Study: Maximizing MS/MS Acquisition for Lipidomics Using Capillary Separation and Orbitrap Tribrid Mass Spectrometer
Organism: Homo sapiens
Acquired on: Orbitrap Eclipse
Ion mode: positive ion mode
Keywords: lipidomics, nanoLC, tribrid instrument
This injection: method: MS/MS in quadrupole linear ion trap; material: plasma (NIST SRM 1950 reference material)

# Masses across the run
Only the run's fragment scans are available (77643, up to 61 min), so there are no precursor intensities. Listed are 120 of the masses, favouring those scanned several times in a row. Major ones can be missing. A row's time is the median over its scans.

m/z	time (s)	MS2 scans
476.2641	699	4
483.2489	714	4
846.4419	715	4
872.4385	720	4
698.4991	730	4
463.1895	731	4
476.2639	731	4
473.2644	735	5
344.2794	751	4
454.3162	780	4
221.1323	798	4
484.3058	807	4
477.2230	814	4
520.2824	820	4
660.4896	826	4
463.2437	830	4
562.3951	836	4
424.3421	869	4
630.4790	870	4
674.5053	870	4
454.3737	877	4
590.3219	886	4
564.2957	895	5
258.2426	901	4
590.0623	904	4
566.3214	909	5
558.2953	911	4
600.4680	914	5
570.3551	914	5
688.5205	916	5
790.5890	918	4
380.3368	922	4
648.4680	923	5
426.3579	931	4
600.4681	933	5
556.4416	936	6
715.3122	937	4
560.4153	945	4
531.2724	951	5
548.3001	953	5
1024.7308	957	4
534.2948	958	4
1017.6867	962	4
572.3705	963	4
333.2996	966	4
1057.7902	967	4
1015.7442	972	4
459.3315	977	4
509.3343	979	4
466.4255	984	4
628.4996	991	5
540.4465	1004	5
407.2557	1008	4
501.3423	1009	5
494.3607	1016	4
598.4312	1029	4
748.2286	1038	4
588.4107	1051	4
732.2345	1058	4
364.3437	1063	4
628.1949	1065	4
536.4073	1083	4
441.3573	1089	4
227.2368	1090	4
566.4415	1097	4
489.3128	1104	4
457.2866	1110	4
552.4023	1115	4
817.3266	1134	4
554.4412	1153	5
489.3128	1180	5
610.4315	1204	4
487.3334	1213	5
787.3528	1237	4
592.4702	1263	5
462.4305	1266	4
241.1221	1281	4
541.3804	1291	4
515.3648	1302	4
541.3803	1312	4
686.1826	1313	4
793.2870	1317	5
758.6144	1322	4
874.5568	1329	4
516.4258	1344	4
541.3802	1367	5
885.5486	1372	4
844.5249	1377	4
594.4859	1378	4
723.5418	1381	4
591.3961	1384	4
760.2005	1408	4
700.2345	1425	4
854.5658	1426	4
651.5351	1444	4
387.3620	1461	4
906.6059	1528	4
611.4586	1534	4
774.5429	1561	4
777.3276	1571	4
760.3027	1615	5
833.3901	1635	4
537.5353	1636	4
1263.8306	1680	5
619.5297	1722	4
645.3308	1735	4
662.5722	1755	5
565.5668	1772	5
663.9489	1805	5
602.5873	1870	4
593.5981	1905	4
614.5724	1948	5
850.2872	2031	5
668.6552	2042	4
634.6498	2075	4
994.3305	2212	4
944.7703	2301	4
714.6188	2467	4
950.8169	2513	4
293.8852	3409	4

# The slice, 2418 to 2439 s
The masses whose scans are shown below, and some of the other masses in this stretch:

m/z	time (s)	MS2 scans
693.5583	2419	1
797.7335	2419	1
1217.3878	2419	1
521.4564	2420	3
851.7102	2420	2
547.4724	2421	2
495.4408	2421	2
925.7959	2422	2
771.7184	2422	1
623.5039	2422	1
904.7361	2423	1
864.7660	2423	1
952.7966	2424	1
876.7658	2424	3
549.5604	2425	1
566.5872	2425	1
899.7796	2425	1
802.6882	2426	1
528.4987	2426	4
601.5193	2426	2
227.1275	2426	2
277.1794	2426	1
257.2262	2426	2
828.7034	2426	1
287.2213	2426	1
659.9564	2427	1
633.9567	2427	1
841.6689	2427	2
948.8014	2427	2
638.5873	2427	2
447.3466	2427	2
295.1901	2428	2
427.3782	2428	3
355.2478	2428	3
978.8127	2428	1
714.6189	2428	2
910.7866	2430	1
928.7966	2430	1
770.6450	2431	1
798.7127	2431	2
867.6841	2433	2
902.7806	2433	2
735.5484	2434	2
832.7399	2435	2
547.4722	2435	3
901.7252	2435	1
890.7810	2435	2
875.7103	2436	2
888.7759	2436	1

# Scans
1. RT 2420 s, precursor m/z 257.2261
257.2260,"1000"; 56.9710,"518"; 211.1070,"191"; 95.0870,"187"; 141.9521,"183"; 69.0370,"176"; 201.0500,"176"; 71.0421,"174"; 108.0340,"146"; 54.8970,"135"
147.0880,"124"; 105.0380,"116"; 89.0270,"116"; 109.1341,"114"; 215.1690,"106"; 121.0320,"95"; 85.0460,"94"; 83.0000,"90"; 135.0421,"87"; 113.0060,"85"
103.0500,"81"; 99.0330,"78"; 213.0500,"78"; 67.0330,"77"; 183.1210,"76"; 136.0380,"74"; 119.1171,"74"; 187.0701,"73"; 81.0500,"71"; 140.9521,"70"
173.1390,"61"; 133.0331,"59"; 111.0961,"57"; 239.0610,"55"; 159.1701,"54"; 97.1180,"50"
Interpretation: No annotation.

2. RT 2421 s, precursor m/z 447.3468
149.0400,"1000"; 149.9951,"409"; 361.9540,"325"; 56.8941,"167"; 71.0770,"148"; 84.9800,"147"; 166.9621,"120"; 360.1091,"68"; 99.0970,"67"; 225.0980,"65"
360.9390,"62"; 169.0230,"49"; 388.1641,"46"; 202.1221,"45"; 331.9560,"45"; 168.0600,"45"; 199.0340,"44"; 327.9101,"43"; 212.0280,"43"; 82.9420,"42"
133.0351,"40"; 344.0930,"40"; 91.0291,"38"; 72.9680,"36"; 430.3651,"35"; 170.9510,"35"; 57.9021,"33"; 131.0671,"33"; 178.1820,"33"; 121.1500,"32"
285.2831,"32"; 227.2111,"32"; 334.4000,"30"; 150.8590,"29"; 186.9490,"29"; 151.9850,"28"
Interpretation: Best ion formula, uncertain: C28H47O4+.

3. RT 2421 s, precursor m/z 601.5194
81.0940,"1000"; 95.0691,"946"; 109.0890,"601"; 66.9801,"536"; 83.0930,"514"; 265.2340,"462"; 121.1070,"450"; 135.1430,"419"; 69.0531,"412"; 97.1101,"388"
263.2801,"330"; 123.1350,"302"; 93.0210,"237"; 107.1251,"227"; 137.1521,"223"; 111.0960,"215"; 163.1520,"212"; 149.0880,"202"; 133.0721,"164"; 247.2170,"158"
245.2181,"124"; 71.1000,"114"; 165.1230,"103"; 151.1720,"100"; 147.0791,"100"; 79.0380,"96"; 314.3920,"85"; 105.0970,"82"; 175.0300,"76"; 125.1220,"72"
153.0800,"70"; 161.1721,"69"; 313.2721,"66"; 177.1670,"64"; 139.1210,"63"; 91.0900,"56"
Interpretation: Best ion formula, uncertain: C39H69O4+. A better scan would help confirm this.

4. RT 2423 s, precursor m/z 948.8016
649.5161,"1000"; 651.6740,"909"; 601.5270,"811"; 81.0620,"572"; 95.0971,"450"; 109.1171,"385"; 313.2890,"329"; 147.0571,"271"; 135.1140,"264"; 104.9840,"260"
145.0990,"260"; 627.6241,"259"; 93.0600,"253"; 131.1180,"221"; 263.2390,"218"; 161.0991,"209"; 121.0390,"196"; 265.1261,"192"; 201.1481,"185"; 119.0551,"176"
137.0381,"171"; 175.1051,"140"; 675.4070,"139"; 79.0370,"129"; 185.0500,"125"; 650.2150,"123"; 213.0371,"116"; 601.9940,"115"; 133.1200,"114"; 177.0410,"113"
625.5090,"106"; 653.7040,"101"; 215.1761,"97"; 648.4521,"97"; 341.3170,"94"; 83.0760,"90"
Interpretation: The ion is C61H106NO6+.

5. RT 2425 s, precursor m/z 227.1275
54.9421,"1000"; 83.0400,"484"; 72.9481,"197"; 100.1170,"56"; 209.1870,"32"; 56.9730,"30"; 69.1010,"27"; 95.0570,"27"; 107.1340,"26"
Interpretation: Best ion formula, uncertain: C12H19O4+. A better scan would help confirm this. Some main peaks are unassigned, so the spectrum may be mixed.

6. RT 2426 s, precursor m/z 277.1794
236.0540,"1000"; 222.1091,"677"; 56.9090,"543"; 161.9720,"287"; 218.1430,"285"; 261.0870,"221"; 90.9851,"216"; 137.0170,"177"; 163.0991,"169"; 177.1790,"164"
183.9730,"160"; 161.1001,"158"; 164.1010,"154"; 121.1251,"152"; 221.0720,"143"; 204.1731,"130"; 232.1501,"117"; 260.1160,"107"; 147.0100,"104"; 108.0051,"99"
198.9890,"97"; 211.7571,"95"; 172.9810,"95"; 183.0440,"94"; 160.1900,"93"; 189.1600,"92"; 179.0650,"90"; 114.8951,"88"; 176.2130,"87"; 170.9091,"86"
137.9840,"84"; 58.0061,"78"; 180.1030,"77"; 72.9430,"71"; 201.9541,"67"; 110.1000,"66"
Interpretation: Best ion formula, uncertain: C17H25O3+. Another ion of the same compound would help confirm this. Some main peaks are unassigned, so the spectrum may be mixed.

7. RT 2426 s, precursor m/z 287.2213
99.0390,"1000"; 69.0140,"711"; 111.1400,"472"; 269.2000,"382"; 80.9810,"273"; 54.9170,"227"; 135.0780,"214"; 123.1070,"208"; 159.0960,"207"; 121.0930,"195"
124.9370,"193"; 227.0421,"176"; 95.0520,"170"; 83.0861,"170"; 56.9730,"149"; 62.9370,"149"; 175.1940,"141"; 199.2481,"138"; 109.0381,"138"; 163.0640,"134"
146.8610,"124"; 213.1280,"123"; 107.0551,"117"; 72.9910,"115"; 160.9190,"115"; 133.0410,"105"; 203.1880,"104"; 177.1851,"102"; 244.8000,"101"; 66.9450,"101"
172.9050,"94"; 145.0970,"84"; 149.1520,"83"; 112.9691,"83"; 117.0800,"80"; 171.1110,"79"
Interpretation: Best ion formula, uncertain: C16H31O4+. Some main peaks are unassigned, so the spectrum may be mixed.

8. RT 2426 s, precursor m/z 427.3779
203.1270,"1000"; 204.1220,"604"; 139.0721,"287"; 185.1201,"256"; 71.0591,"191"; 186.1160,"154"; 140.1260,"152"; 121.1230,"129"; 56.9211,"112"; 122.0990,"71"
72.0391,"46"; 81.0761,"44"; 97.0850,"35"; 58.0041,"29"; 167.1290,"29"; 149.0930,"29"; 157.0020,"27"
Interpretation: Ion C26H51O4+, likely [M+H]+ of C26H50O4; structure open. Some main peaks are unassigned, so the spectrum may be mixed.

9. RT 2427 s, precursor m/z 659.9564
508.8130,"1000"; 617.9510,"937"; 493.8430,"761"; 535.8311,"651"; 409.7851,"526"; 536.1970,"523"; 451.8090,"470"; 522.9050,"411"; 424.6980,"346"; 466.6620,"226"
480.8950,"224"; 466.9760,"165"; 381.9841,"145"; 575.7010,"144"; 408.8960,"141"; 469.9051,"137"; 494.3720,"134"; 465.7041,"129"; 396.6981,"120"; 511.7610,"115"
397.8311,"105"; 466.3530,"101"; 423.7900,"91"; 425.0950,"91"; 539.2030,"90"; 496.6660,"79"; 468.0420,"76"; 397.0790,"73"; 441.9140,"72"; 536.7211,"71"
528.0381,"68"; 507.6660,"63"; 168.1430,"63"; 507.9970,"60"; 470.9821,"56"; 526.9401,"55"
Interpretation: Likely inorganic or metal-containing ion. (p = 0.65)

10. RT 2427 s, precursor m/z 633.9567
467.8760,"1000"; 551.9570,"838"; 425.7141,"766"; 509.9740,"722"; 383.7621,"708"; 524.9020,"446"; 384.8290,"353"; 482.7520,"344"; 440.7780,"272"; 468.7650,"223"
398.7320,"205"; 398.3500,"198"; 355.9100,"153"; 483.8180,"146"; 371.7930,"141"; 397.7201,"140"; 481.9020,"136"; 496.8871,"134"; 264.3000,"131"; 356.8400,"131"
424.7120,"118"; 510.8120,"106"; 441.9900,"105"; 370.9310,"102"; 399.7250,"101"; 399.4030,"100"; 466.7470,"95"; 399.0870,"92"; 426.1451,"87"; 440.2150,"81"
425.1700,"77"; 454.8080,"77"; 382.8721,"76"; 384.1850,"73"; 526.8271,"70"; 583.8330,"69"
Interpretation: Likely inorganic or metal-containing ion. (p = 0.65)

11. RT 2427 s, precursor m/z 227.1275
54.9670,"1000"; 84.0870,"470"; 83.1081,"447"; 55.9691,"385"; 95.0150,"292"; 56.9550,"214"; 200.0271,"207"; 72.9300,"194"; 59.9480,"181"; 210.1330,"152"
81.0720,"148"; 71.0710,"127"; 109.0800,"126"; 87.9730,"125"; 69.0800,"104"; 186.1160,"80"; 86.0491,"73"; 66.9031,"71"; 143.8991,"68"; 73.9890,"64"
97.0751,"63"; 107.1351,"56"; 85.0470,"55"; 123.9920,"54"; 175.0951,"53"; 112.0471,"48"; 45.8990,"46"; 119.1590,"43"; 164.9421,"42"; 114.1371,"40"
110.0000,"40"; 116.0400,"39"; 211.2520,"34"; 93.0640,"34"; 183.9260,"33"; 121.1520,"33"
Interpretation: Best ion formula, uncertain: C12H19O4+. A better scan would help confirm this. Some main peaks are unassigned, so the spectrum may be mixed.

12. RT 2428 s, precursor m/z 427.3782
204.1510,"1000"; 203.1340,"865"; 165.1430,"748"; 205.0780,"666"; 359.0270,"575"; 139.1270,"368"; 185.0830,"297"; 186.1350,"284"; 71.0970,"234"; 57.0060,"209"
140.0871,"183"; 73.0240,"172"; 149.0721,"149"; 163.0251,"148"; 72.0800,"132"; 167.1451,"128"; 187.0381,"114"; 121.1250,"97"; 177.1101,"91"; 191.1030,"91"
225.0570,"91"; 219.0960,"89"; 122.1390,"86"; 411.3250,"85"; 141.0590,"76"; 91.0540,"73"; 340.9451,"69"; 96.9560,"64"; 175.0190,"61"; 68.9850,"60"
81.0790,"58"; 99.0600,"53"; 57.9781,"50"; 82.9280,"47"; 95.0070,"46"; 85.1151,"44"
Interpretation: Best ion formula, uncertain: C26H51O4+. Some main peaks are unassigned, so the spectrum may be mixed.

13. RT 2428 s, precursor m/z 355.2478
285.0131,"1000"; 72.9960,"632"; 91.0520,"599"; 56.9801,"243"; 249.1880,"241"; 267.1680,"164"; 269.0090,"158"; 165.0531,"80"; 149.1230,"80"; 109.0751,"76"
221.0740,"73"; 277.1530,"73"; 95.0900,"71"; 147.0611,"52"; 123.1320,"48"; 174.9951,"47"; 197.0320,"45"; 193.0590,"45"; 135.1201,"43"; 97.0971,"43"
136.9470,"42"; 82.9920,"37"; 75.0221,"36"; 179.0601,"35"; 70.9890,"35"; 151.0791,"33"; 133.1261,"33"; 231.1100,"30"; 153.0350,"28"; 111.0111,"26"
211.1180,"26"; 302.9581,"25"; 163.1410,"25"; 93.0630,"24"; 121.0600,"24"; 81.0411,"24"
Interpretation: Likely siloxane background ion. A better scan would help confirm this. (p = 0.93)

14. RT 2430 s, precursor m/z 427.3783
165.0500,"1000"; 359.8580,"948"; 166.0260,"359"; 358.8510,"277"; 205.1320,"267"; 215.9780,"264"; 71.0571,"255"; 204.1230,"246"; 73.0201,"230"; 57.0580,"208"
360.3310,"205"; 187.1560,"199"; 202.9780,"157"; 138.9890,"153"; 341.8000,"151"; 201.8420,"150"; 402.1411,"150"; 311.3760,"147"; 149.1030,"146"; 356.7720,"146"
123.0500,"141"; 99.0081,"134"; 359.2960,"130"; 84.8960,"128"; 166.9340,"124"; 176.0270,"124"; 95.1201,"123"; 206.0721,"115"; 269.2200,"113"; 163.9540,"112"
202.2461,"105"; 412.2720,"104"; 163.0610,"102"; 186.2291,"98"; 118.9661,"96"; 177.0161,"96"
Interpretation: Best ion formula, uncertain: C26H51O4+. A better scan would help confirm this. Some main peaks are unassigned, so the spectrum may be mixed.

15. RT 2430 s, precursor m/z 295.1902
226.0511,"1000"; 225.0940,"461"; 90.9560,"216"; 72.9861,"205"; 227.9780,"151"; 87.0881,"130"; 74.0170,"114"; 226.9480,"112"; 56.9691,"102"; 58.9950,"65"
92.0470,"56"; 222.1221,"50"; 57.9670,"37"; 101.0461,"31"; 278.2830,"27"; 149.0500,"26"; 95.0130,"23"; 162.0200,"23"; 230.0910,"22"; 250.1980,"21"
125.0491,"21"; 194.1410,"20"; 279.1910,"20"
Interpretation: Likely siloxane background ion. A better scan would help confirm this. (p = 0.93)

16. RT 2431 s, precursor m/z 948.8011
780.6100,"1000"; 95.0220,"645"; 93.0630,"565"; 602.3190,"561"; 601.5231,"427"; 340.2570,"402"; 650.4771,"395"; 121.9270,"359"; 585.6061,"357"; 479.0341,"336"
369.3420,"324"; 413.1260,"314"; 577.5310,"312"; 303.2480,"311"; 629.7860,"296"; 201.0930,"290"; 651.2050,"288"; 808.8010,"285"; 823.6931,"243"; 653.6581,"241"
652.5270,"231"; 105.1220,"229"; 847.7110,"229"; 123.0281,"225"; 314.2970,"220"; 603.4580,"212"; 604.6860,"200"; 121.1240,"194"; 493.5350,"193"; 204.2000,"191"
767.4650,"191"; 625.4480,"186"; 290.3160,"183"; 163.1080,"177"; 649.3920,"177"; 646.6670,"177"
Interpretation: The ion is C61H106NO6+.

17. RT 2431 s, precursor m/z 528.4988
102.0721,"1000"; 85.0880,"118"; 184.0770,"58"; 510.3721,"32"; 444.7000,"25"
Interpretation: Best ion formula, uncertain: C32H66NO4+. A better scan would help confirm this. Some main peaks are unassigned, so the spectrum may be mixed.

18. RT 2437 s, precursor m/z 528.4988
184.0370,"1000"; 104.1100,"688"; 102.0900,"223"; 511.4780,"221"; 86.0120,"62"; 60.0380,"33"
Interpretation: Best ion formula, uncertain: C32H66NO4+. A better scan would help confirm this. Some main peaks are unassigned, so the spectrum may be mixed.

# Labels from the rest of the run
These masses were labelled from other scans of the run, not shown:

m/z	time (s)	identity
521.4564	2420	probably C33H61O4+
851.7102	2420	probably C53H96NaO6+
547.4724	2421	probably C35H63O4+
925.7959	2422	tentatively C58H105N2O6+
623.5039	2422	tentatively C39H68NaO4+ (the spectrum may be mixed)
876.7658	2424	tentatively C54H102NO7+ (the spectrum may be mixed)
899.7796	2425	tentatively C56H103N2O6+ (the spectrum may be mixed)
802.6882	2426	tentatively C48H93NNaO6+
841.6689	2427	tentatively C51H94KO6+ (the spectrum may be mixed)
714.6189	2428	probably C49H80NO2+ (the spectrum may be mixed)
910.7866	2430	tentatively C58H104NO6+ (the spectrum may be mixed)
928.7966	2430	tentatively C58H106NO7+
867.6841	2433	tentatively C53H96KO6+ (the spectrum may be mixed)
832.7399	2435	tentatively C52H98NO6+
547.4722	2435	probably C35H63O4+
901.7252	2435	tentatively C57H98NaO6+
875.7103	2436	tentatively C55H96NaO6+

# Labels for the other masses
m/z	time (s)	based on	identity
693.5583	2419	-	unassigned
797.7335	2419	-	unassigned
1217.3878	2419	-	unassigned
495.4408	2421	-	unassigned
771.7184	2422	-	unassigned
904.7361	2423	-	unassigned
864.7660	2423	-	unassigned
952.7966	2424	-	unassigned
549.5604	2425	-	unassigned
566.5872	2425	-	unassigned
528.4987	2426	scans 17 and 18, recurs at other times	tentatively C32H66NO4+ (the spectrum may be mixed) (perhaps background, or a peak's tail)
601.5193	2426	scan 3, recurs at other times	tentatively C39H69O4+ (perhaps background, or a peak's tail)
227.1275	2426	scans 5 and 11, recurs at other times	tentatively C12H19O4+ (the spectrum may be mixed) (perhaps background, or a peak's tail)
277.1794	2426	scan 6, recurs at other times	tentatively C17H25O3+ (the spectrum may be mixed) (perhaps background, or a peak's tail)
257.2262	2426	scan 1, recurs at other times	unassigned (perhaps background, or a peak's tail)
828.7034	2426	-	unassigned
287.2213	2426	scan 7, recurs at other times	tentatively C16H31O4+ (the spectrum may be mixed) (perhaps background, or a peak's tail)
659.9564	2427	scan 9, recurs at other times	probably an inorganic or metal-containing ion (perhaps background, or a peak's tail)
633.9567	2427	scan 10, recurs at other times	probably an inorganic or metal-containing ion (perhaps background, or a peak's tail)
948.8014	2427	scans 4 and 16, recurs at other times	probably C61H106NO6+ (perhaps background, or a peak's tail)
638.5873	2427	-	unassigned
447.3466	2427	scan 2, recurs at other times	tentatively C28H47O4+ (perhaps background, or a peak's tail)
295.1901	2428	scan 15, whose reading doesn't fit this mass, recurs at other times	unassigned (perhaps background, or a peak's tail)
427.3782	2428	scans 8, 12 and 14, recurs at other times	probably C26H50O4 [M+H]+ (the spectrum may be mixed) (perhaps background, or a peak's tail)
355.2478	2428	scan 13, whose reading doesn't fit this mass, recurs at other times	unassigned (perhaps background, or a peak's tail)
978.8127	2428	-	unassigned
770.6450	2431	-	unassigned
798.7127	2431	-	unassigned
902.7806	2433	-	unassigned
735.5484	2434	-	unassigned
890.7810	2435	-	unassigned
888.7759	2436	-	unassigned